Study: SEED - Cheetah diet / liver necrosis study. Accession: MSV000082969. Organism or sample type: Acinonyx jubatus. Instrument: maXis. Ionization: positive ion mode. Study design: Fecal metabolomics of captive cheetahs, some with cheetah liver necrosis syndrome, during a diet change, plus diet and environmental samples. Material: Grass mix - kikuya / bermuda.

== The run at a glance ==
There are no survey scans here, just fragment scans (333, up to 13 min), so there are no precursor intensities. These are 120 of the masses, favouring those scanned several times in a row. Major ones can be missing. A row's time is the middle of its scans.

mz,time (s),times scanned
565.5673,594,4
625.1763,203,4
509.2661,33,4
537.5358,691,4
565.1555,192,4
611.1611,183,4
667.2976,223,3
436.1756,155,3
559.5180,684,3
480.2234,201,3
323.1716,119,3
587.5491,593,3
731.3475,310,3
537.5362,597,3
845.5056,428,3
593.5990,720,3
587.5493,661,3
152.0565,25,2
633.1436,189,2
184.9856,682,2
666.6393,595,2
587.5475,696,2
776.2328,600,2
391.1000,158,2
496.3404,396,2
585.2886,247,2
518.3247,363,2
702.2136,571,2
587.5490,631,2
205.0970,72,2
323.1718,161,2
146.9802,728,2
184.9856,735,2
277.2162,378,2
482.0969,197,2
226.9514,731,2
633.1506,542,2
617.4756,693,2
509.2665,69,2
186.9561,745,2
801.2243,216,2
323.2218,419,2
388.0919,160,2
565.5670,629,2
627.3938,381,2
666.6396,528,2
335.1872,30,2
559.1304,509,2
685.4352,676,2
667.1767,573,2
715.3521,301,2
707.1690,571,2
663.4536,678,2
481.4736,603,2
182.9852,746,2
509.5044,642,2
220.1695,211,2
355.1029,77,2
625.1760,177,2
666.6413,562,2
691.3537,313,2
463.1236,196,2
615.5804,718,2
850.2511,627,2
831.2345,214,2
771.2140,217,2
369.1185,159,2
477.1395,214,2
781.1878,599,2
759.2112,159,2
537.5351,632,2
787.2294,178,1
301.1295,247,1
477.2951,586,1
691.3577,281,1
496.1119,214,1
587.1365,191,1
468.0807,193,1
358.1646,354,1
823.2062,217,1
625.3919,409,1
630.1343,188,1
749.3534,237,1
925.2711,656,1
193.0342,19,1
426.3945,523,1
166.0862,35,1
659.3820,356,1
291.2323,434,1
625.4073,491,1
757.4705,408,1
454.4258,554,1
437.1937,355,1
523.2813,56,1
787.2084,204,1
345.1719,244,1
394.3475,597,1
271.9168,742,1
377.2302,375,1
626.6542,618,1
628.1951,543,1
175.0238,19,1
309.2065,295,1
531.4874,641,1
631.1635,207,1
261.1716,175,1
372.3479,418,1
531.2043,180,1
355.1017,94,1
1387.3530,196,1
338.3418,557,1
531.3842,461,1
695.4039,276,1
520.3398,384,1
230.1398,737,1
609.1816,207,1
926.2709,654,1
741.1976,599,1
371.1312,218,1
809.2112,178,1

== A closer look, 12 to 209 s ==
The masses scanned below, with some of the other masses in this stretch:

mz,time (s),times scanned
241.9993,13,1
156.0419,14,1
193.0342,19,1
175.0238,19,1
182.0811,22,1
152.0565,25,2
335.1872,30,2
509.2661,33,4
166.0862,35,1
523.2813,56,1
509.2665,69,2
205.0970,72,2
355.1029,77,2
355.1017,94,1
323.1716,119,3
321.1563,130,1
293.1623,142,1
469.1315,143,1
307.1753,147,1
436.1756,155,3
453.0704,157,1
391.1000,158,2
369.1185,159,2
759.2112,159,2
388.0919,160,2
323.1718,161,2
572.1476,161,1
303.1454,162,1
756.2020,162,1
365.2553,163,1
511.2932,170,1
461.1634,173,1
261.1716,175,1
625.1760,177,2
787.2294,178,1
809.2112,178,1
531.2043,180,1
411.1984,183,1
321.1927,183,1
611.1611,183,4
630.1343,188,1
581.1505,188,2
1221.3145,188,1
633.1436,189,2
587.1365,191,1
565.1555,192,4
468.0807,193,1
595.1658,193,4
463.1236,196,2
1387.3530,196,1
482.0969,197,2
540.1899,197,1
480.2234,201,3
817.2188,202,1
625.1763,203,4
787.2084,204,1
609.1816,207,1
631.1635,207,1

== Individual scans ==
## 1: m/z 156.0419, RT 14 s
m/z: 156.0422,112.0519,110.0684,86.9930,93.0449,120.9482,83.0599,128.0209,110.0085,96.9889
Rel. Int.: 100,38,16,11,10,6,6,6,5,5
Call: Ion formula probably C3H11NO4P+.

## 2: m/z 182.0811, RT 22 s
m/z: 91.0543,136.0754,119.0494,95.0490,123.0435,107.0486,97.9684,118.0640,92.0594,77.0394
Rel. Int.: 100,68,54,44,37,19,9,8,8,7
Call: [M+H]+ of Tyrosine (C9H11NO3); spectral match. NC(Cc1ccc(O)cc1)C(=O)O. Compound class: Carboxylic acids and derivatives.
Fragment ions: 77.0394 C6H5+ phenyl; 91.0543 C7H7+ benzyl/tropylium; 95.0490 C6H7O+ (loss of C3H5NO2); 107.0486 C7H7O+ hydroxybenzyl; 119.0494 C8H7O+ (loss of CH5NO2); 123.0435 C7H7O2+ (loss of C2H5NO); 136.0754 C8H10NO+ tyrosine immonium

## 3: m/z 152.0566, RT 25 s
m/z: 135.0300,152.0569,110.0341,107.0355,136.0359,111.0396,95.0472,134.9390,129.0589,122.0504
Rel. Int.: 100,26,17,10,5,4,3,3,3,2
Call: The ion is C5H6N5O+. Estimated probability 1.00.
Fragment ions: 107.0355 C4H3N4+ (loss of CH3NO); 110.0341 C4H4N3O+ (loss of CH2N2); 135.0300 C5H3N4O+ (loss of NH3); 152.0569 C5H6N5O+ (precursor)

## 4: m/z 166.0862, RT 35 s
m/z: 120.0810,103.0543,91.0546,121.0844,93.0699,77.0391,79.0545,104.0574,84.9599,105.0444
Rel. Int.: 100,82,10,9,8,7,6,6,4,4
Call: Putatively Phenylalanine (C9H11NO2, [M+H]+): NC(Cc1ccccc1)C(=O)O. (Organic acids and derivatives > Carboxylic acids and derivatives).
Fragment ions: 79.0545 C6H7+ (loss of C3H5NO2); 91.0546 C7H7+ benzyl/tropylium; 93.0699 C7H9+ (loss of C2H3NO2); 103.0543 C8H7+ (loss of CH5NO2); 120.0810 C8H10N+ phenylalanine immonium

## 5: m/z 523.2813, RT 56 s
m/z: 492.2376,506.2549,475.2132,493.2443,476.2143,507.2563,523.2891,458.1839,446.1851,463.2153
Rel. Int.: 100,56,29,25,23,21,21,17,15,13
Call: Mass differences fit NH3 to 506.2549. Formula candidates: C30H39N2O6+, score 0.44.

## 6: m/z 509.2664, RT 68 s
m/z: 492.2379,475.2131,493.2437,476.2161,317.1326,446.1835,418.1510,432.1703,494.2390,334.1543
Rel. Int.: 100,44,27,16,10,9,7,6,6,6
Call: No annotation.

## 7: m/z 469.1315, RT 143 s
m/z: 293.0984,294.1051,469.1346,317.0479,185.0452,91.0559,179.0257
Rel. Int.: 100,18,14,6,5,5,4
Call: Ion formula probably C19H26NaO12+.

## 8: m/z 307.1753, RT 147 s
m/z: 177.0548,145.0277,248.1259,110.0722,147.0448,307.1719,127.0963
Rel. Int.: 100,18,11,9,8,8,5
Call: Likely Feruloyl agmatine, COc1cc(C=CC(=O)NCCCCNC(=N)N)ccc1O (C15H22N4O3, [M+H]+). Estimated probability 0.83. Class: Cinnamic acids and derivatives.
Fragment ions: 110.0722 C5H8N3+; 145.0277 C9H5O2+; 147.0448 C9H7O2+ coumaroyl acylium; 177.0548 C10H9O3+ feruloyl acylium; 248.1259 C12H16N4O2+•
Possible structures for C15H22N4O3 [M+H]+ (probability): Feruloyl agmatine, COc1cc(C=CC(=O)NCCCCNC(=N)N)ccc1O: 83%; none of these: 17%

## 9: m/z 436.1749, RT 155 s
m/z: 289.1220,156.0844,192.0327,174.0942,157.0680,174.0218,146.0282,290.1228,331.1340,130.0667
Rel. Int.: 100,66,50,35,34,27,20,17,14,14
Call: Unknown.

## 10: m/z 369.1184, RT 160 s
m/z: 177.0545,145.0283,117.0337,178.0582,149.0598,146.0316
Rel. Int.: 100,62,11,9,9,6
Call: [M+H]+ of C17H20O9; best candidate, uncertain: 3-O-Feruloylquinic acid, COc1cc(C=CC(=O)OC2CC(O)(C(=O)O)CC(O)C2O)ccc1O. Estimated probability 0.68. Class: Organooxygen compounds.
Fragment ions: 117.0337 C8H5O+; 145.0283 C9H5O2+; 149.0598 C9H9O2+; 177.0545 C10H9O3+
Possible structures for C17H20O9 [M+H]+ (probability): 3-O-Feruloylquinic acid, COc1cc(C=CC(=O)OC2CC(O)(C(=O)O)CC(O)C2O)ccc1O: 68%; COc1ccc(C=CC(=O)OC2CC(O)(C(=O)O)CC(O)C2O)cc1O: 8%; 4-Feruloylquinic acid, COc1cc(C=CC(=O)OC2C(O)CC(O)(C(=O)O)CC2O)ccc1O: 4%; none of these: 20%

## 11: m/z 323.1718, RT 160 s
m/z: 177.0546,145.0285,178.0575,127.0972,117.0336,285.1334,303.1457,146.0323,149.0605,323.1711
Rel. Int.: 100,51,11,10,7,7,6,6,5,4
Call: Likely formula C15H22N4O4 ([M+H]+, ion C15H23N4O4+). Estimated probability 0.97. Class: Cinnamic acids and derivatives.
Fragment ions: 117.0336 C8H5O+; 127.0972 C5H11N4+; 145.0285 C9H5O2+; 149.0605 C9H9O2+; 177.0546 C10H9O3+; 323.1711 C15H23N4O4+ (precursor)
Possible structures for C15H22N4O4 [M+H]+ (probability): COc1cc(C=CC(=O)NCCC(O)CNC(=N)N)ccc1O (in silico): 11%; COc1cc(C=CC(=O)NCC(O)CCNC(=N)N)ccc1O (in silico): 3%; none of these: 86%

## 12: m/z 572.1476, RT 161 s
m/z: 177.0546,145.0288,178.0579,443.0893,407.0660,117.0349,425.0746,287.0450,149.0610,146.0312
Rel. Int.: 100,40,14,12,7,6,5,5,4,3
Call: Formula candidates: C28H25F3N3O5S+, score 0.44.

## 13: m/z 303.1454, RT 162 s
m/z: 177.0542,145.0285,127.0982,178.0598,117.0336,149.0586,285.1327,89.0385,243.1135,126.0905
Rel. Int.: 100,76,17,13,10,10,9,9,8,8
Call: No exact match. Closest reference: Feruloyl agmatine, COc1cc(C=CC(=O)NCCCCN=C(N)N)ccc1O ([M+H]+ 307.1765), shifted by -4.0313 (-H4). Likely C15H18N4O3, observed as [M+H]+. The link is tentative.
Fragment ions: 117.0336 C8H5O+; 127.0982 C5H11N4+; 145.0285 C9H5O2+; 177.0542 C10H9O3+; 243.1135 C14H15N2O2+ (loss of CH4N2O)

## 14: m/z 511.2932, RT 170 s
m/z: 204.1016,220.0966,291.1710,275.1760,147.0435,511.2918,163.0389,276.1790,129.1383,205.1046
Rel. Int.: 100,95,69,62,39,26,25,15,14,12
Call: Likely formula C28H38N4O5 ([M+H]+, ion C28H39N4O5+). Estimated probability 0.94.
Fragment ions: 129.1383 C7H17N2+; 147.0435 C9H7O2+; 163.0389 C9H7O3+; 204.1016 C12H14NO2+; 220.0966 C12H14NO3+; 275.1760 C16H23N2O2+; 291.1710 C16H23N2O3+; 511.2918 C28H39N4O5+ (precursor)
Possible structures for C28H38N4O5 [M+H]+ (probability): NCCCNCCCCNCCCN(C(=O)C=Cc1ccc(O)cc1)C(=O)C=Cc1ccc(O)c(O)c1: 27%; O=C(C=Cc1ccc(O)cc1)NCCCNCCCCNCCCNC(=O)C=Cc1ccc(O)c(O)c1 (in silico): 7%; none of these: 66%

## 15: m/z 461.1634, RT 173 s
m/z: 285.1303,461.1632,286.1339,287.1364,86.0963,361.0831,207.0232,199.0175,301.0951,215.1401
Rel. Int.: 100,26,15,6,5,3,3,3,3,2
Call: Ion formula probably C18H30NaO12+. Estimated probability 0.85.
Fragment ions: 285.1303 C12H22NaO6+; 461.1632 C18H30NaO12+ (precursor)

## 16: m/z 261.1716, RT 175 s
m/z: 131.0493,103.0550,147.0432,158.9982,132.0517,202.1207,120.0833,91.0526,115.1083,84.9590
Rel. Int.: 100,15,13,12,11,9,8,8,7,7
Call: Ion formula probably C14H21N4O+. Estimated probability 0.76.
Fragment ions: 103.0550 C8H7+; 131.0493 C9H7O+; 147.0432 C7H5N3O+•
Possible structures for C14H20N4O [M+H]+ (probability): N-[4-(diaminomethylideneamino)butyl]-3-phenylprop-2-enamide, N=C(N)NCCCCNC(=O)C=Cc1ccccc1 (in silico): 11%; none of these: 89%

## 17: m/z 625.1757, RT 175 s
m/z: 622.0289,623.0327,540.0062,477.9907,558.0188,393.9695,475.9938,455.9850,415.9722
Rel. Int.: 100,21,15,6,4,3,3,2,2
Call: The ion is C28H33O16+. Much of the strong signal is not assigned to this ion.

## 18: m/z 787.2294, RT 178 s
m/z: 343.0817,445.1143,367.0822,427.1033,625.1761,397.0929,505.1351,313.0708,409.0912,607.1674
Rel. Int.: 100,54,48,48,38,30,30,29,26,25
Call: Likely formula C34H42O21 ([M+H]+, ion C34H43O21+). Estimated probability 0.98.
Fragment ions: 313.0708 C17H13O6+; 343.0817 C18H15O7+; 367.0822 C20H15O7+; 397.0929 C21H17O8+; 409.0912 C22H17O8+; 427.1033 C22H19O9+; 445.1143 C22H21O10+; 505.1351 C24H25O12+; 607.1674 C28H31O15+; 625.1761 C28H33O16+

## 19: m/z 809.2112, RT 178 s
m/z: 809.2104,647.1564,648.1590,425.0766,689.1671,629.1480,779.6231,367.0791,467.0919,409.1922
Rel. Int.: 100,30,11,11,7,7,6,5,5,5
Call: Elutes with scan 18, and together they fit one molecule, C34H42O21, as [M+H]+ there and [M+Na]+ here. That would make the ion C34H42NaO21+.
Fragment ions: 367.0791 C18H16NaO7+; 425.0766 C11H21O17+; 629.1480 C28H30NaO15+; 647.1564 C28H32NaO16+; 689.1671 C30H34NaO17+; 809.2104 C34H42NaO21+ (precursor)

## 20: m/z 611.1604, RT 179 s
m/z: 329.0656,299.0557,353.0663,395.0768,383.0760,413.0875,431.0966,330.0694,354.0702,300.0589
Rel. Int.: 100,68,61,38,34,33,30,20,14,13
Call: The ion is C27H31O16+. Estimated probability 1.00. Class: Flavonoids.
Fragment ions: 299.0557 C16H11O6+; 329.0656 C17H13O7+; 353.0663 C19H13O7+; 383.0760 C20H15O8+; 413.0875 C21H17O9+; 431.0966 C21H19O10+

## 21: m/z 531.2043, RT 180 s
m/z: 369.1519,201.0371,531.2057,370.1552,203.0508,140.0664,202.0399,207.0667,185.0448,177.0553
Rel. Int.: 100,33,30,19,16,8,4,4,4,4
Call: Likely formula C22H36O13 ([M+Na]+, ion C22H36NaO13+). Estimated probability 0.93.
Fragment ions: 201.0371 C6H10NaO6+; 369.1519 C16H26NaO8+; 531.2057 C22H36NaO13+ (precursor)

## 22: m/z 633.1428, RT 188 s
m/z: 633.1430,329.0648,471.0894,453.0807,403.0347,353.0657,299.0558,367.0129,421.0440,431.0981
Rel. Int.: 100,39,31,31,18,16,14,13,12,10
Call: [M+Na]+ of C27H30O16; probably 2''-O-Galactopyranosylorientin, O=c1cc(-c2ccc(O)c(O)c2)oc2c(C3OC(CO)C(O)C(O)C3OC3OC(CO)C(O)C(O)C3O)c(O)cc(O)c12 or a near isomer. Estimated probability 0.86.
Fragment ions: 299.0558 C16H11O6+; 329.0648 C17H13O7+; 353.0657 C19H13O7+; 367.0129 C9H12NaO14+; 403.0347 C11H15O16+; 431.0981 C21H19O10+; 453.0807 C21H18NaO10+; 471.0894 C21H20NaO11+; 633.1430 C27H30NaO16+ (precursor)
Possible structures for C27H30O16 [M+Na]+ (probability): 2''-O-Galactopyranosylorientin, O=c1cc(-c2ccc(O)c(O)c2)oc2c(C3OC(CO)C(O)C(O)C3OC3OC(CO)C(O)C(O)C3O)c(O)cc(O)c12: 16%; Lutonarin, O=c1cc(-c2ccc(O)c(O)c2)oc2cc(OC3OC(CO)C(O)C(O)C3O)c(C3OC(CO)C(O)C(O)C3O)c(O)c12: 4%; none of these: 80%

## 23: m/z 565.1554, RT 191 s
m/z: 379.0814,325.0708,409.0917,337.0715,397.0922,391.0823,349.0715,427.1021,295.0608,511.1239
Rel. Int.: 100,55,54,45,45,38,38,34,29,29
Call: The ion is C26H29O14+. Estimated probability 1.00.
Fragment ions: 295.0608 C17H11O5+; 325.0708 C18H13O6+; 337.0715 C19H13O6+; 397.0922 C21H17O8+; 427.1021 C22H19O9+; 511.1239 C26H23O11+ (loss of 3 H2O)

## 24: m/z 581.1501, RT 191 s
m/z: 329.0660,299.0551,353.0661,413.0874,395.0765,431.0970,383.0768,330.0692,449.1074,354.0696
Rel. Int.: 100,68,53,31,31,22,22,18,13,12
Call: The ion is C26H29O15+. Estimated probability 1.00.
Fragment ions: 299.0551 C16H11O6+; 329.0660 C17H13O7+; 353.0661 C19H13O7+; 383.0768 C20H15O8+; 413.0874 C21H17O9+; 431.0970 C21H19O10+; 449.1074 C21H21O11+

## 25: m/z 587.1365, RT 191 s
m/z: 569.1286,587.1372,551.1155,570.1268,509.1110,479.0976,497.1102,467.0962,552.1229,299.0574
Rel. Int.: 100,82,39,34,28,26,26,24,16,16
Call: [M+Na]+ of C26H28O14; probably Schaftoside, O=c1cc(-c2ccc(O)cc2)oc2c(C3OCC(O)C(O)C3O)c(O)c(C3OC(CO)C(O)C(O)C3O)c(O)c12 or a near isomer. Estimated probability 0.72. Class: Flavonoids.
Fragment ions: 299.0574 C7H16NaO11+; 479.0976 C25H19O10+; 569.1286 C26H26NaO13+ (loss of H2O); 587.1372 C26H28NaO14+ (precursor)
Possible structures for C26H28O14 [M+Na]+ (probability): Schaftoside, O=c1cc(-c2ccc(O)cc2)oc2c(C3OCC(O)C(O)C3O)c(O)c(C3OC(CO)C(O)C(O)C3O)c(O)c12: 36%; Isoschaftoside, O=c1cc(-c2ccc(O)cc2)oc2c(C3OC(CO)C(O)C(O)C3O)c(O)c(C3OCC(O)C(O)C3O)c(O)c12: 15%; Apigenin 6-C-glucoside 8-C-arabinoside, O=c1cc(-c2ccc(O)cc2)oc2c(C3OC(CO)C(O)C3O)c(O)c(C3OC(CO)C(O)C(O)C3O)c(O)c12: 11%; COc1ccc(-c2cc(=O)c3c(O)c(C4OCC(O)C(O)C4O)c(O)c(C4OCC(O)C(O)C4O)c3o2)cc1O: 5%; O=c1cc(-c2ccc(O)cc2)oc2c(C3OC(CO)C(O)C(O)C3O)c(O)c(C3OC(CO)C(O)C3O)c(O)c12: 3%; none of these: 30%

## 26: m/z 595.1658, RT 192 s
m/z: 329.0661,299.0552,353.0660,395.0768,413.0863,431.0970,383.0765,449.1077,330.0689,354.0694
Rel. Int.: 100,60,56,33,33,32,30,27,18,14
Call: The ion is C27H31O15+. Estimated probability 1.00. Class: Flavonoids.
Fragment ions: 299.0552 C16H11O6+; 329.0661 C17H13O7+; 353.0660 C19H13O7+; 383.0765 C20H15O8+; 413.0863 C21H17O9+; 431.0970 C21H19O10+; 449.1077 C21H21O11+

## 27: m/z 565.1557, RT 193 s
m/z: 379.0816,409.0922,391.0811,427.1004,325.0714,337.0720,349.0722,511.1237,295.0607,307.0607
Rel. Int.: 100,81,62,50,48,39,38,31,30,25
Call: Comes out with scan 25, and together they fit one molecule, C26H28O14, as [M+Na]+ there and [M+H]+ here. The ion is then C26H29O14+.

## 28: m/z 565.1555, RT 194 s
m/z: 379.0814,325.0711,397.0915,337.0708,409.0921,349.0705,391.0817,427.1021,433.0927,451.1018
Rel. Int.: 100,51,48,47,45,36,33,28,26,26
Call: Comes out with scan 25, and together they fit one molecule, C26H28O14, as [M+Na]+ there and [M+H]+ here. That would make the ion C26H29O14+.
Fragment ions: 325.0711 C18H13O6+; 337.0708 C19H13O6+; 397.0915 C21H17O8+; 427.1021 C22H19O9+; 433.0927 C24H17O8+; 451.1018 C24H19O9+

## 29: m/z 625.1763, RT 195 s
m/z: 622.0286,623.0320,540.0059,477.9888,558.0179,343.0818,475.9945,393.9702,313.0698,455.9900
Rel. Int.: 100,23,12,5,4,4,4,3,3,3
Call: The ion is C28H33O16+. Much of the strong signal is not assigned to this ion.

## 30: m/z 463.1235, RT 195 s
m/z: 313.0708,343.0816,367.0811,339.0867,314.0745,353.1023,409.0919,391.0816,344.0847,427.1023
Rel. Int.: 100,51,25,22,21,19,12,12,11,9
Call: The ion is C22H23O11+. Estimated probability 1.00. Class: Flavonoids.
Fragment ions: 313.0708 C17H13O6+; 339.0867 C19H15O6+; 343.0816 C18H15O7+; 353.1023 C20H17O6+; 367.0811 C20H15O7+; 391.0816 C22H15O7+; 409.0919 C22H17O8+ (loss of 3 H2O); 427.1023 C22H19O9+ (loss of 2 H2O)

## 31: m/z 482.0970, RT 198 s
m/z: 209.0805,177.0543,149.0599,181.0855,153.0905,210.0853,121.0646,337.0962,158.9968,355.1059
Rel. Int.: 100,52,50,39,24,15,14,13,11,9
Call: Small ions: 121.0646 C8H9O+.

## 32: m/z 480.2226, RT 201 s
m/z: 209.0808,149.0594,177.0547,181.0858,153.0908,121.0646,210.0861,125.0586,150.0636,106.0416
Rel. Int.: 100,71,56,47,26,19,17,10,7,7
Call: Likely formula C24H30O9 ([M+NH4]+, ion C24H34NO9+). Estimated probability 0.95.
Fragment ions: 121.0646 C8H9O+; 149.0594 C9H9O2+; 153.0908 C9H13O2+; 177.0547 C10H9O3+; 181.0858 C10H13O3+; 209.0808 C11H13O4+

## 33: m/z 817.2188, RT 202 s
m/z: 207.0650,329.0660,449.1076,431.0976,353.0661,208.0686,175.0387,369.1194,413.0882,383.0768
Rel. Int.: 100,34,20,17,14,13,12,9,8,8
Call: [M+H]+ of C38H40O20; a weak lead is 7-O-(6-sinapoylglucosyl)isoorientin, COc1cc(C=CC(=O)OCC2OC(Oc3cc4oc(-c5ccc(O)c(O)c5)cc(=O)c4c(O)c3C3OC(CO)C(O)C(O)C3O)C(O)C(O)C2O)cc(OC)c1O or something close to it. Estimated probability 0.53. Class: Flavonoids.
Fragment ions: 175.0387 C10H7O3+; 207.0650 C11H11O4+; 329.0660 C17H13O7+; 353.0661 C19H13O7+; 369.1194 C17H21O9+; 383.0768 C20H15O8+; 413.0882 C21H17O9+; 431.0976 C21H19O10+; 449.1076 C21H21O11+
Possible structures for C38H40O20 [M+H]+ (probability): 7-O-(6-sinapoylglucosyl)isoorientin, COc1cc(C=CC(=O)OCC2OC(Oc3cc4oc(-c5ccc(O)c(O)c5)cc(=O)c4c(O)c3C3OC(CO)C(O)C(O)C3O)C(O)C(O)C2O)cc(OC)c1O: 27%; none of these: 73%

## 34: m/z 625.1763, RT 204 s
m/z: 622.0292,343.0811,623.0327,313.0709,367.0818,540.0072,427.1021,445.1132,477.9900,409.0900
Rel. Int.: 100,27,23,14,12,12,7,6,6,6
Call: The ion is C28H33O16+. Much of the strong signal is not assigned to this ion.

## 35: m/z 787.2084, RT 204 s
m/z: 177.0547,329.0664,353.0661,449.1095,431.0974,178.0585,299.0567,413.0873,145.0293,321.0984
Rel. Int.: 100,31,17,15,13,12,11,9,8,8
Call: [M+H]+ of C37H38O19: COc1cc(C=CC(=O)OCC2OC(OC3C(c4c(O)cc5oc(-c6ccc(O)c(O)c6)cc(=O)c5c4O)OC(CO)C(O)C3O)C(O)C(O)C2O)ccc1O, or an isomer much like it. Estimated probability 0.96. Class: Flavonoids.
Fragment ions: 145.0293 C9H5O2+; 177.0547 C10H9O3+; 329.0664 C17H13O7+; 353.0661 C19H13O7+; 413.0873 C21H17O9+; 431.0974 C21H19O10+; 449.1095 C21H21O11+
Possible structures for C37H38O19 [M+H]+ (probability): COc1cc(C=CC(=O)OCC2OC(OC3C(c4c(O)cc5oc(-c6ccc(O)c(O)c6)cc(=O)c5c4O)OC(CO)C(O)C3O)C(O)C(O)C2O)ccc1O: 19%; 7-O-(6-feruoylglucosyl)isoorientin, COc1cc(C=CC(=O)OCC2OC(Oc3cc4oc(-c5ccc(O)c(O)c5)cc(=O)c4c(O)c3C3OC(CO)C(O)C(O)C3O)C(O)C(O)C2O)ccc1O: 8%; none of these: 73%

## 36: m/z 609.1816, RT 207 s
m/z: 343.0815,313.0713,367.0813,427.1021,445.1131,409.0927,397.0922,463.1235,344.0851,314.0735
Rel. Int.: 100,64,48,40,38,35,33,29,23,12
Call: [M+H]+ of C28H32O15; a weak lead is Diosmetin 8-C-(2''-rhamnosylglucoside), COc1ccc(-c2cc(=O)c3c(O)cc(O)c(C4OC(CO)C(O)C(O)C4OC4OC(C)C(O)C(O)C4O)c3o2)cc1O or something close to it. Estimated probability 0.52. Class: Flavonoids.
Fragment ions: 313.0713 C17H13O6+; 343.0815 C18H15O7+; 367.0813 C20H15O7+; 397.0922 C21H17O8+; 427.1021 C22H19O9+; 445.1131 C22H21O10+; 463.1235 C22H23O11+

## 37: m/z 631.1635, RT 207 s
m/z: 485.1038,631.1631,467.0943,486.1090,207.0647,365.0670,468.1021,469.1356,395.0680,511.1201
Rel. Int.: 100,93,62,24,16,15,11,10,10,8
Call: Appears at about the same time as scan 36, and together they fit one molecule, C28H32O15, as [M+H]+ there and [M+Na]+ here. Without that clue: [M+Na]+ of C28H32O15; a weak lead is COc1cc(-c2cc(=O)c3c(O)c(C4OC(CO)C(O)C(O)C4OC4OC(C)C(O)C(O)C4O)c(O)cc3o2)ccc1O or something close to it. Estimated probability 0.52.
Fragment ions: 207.0647 C11H11O4+; 467.0943 C22H20NaO10+; 468.1021 C22H21NaO10+•; 469.1356 C21H25O12+; 485.1038 C22H22NaO11+; 511.1201 C24H24NaO11+; 631.1631 C28H32NaO15+ (precursor)

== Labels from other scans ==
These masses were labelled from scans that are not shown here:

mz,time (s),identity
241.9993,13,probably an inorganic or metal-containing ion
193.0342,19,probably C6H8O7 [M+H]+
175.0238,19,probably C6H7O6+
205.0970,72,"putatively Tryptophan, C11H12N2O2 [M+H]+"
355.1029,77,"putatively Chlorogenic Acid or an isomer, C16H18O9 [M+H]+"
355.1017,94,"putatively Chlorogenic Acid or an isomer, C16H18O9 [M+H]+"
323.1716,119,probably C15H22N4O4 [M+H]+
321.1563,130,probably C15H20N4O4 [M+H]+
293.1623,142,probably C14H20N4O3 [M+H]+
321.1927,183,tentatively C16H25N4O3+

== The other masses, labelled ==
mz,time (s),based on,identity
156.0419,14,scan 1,tentatively C3H11NO4P+
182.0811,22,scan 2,"putatively Tyrosine, C9H11NO3 [M+H]+"
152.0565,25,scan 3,C5H6N5O+
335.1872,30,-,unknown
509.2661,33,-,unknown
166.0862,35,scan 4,"putatively Phenylalanine, C9H11NO2 [M+H]+"
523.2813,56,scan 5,unknown
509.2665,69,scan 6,unknown
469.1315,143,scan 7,tentatively C19H26NaO12+
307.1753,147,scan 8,"likely Feruloyl agmatine, C15H22N4O3 [M+H]+"
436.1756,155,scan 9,unknown
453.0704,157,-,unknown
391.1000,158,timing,probably [M+Na]+ of the molecule that gives 369.1185 (tentatively 3-O-Feruloylquinic acid)
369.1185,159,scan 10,"tentatively 3-O-Feruloylquinic acid, C17H20O9 [M+H]+"
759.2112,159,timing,probably [2M+Na]+ of the molecule that gives 369.1185 (tentatively 3-O-Feruloylquinic acid)
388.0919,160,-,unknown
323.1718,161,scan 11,probably C15H22N4O4 [M+H]+
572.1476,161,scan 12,unknown
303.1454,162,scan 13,probably C15H18N4O3 [M+H]+
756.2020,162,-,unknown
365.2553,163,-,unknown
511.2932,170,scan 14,probably C28H38N4O5 [M+H]+
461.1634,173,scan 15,tentatively C18H30NaO12+
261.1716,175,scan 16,tentatively C14H21N4O+
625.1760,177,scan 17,probably C28H33O16+ (the spectrum may be mixed)
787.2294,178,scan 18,probably C34H42O21 [M+H]+
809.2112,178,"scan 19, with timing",probably [M+Na]+ of the molecule that gives 787.2294 (C34H42O21)
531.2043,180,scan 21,probably C22H36O13 [M+Na]+
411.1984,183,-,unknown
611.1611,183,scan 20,C27H31O16+
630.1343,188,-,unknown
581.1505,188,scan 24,C26H29O15+
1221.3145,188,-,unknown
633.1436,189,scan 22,"likely 2''-O-Galactopyranosylorientin or an isomer, C27H30O16 [M+Na]+"
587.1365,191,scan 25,"likely Schaftoside or an isomer, C26H28O14 [M+Na]+"
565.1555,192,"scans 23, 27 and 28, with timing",probably [M+H]+ of the molecule that gives 587.1365 (likely Schaftoside or an isomer)
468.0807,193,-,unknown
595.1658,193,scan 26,C27H31O15+
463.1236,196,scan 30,C22H23O11+
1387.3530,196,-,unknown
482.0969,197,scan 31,unknown
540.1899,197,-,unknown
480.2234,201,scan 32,probably C24H30O9 [M+NH4]+
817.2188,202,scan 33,"tentatively 7-O-(6-sinapoylglucosyl)isoorientin or an isomer, C38H40O20 [M+H]+"
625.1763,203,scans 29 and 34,probably C28H33O16+ (the spectrum may be mixed)
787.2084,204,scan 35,"COc1cc(C=CC(=O)OCC2OC(OC3C(c4c(O)cc5oc(-c6ccc(O)c(O)c6)cc(=O)c5c4O)OC(CO)C(O)C3O)C(O)C(O)C2O)ccc1O or an isomer, C37H38O19 [M+H]+"
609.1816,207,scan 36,"tentatively Diosmetin 8-C-(2''-rhamnosylglucoside) or an isomer, C28H32O15 [M+H]+"
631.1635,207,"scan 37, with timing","tentatively COc1cc(-c2cc(=O)c3c(O)c(C4OC(CO)C(O)C(O)C4OC4OC(C)C(O)C(O)C4O)c(O)cc3o2)ccc1O or an isomer, C28H32O15 [M+Na]+, though it may just be [M+Na]+ of the molecule that gives 609.1816 (tentatively Diosmetin 8-C-(2''-rhamnosylglucoside) or an isomer)"

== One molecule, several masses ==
- At 159 s, 3 masses probably come from one molecule, tentatively 3-O-Feruloylquinic acid (C17H20O9): 369.1185 [M+H]+, 391.1000 [M+Na]+ and 759.2112 [2M+Na]+.
- At 178 s, 2 masses probably come from one molecule, C34H42O21: 787.2294 [M+H]+ and 809.2112 [M+Na]+.
- At 191 s, 2 masses probably come from one molecule, likely Schaftoside or an isomer (C26H28O14): 587.1365 [M+Na]+ and 565.1555 [M+H]+.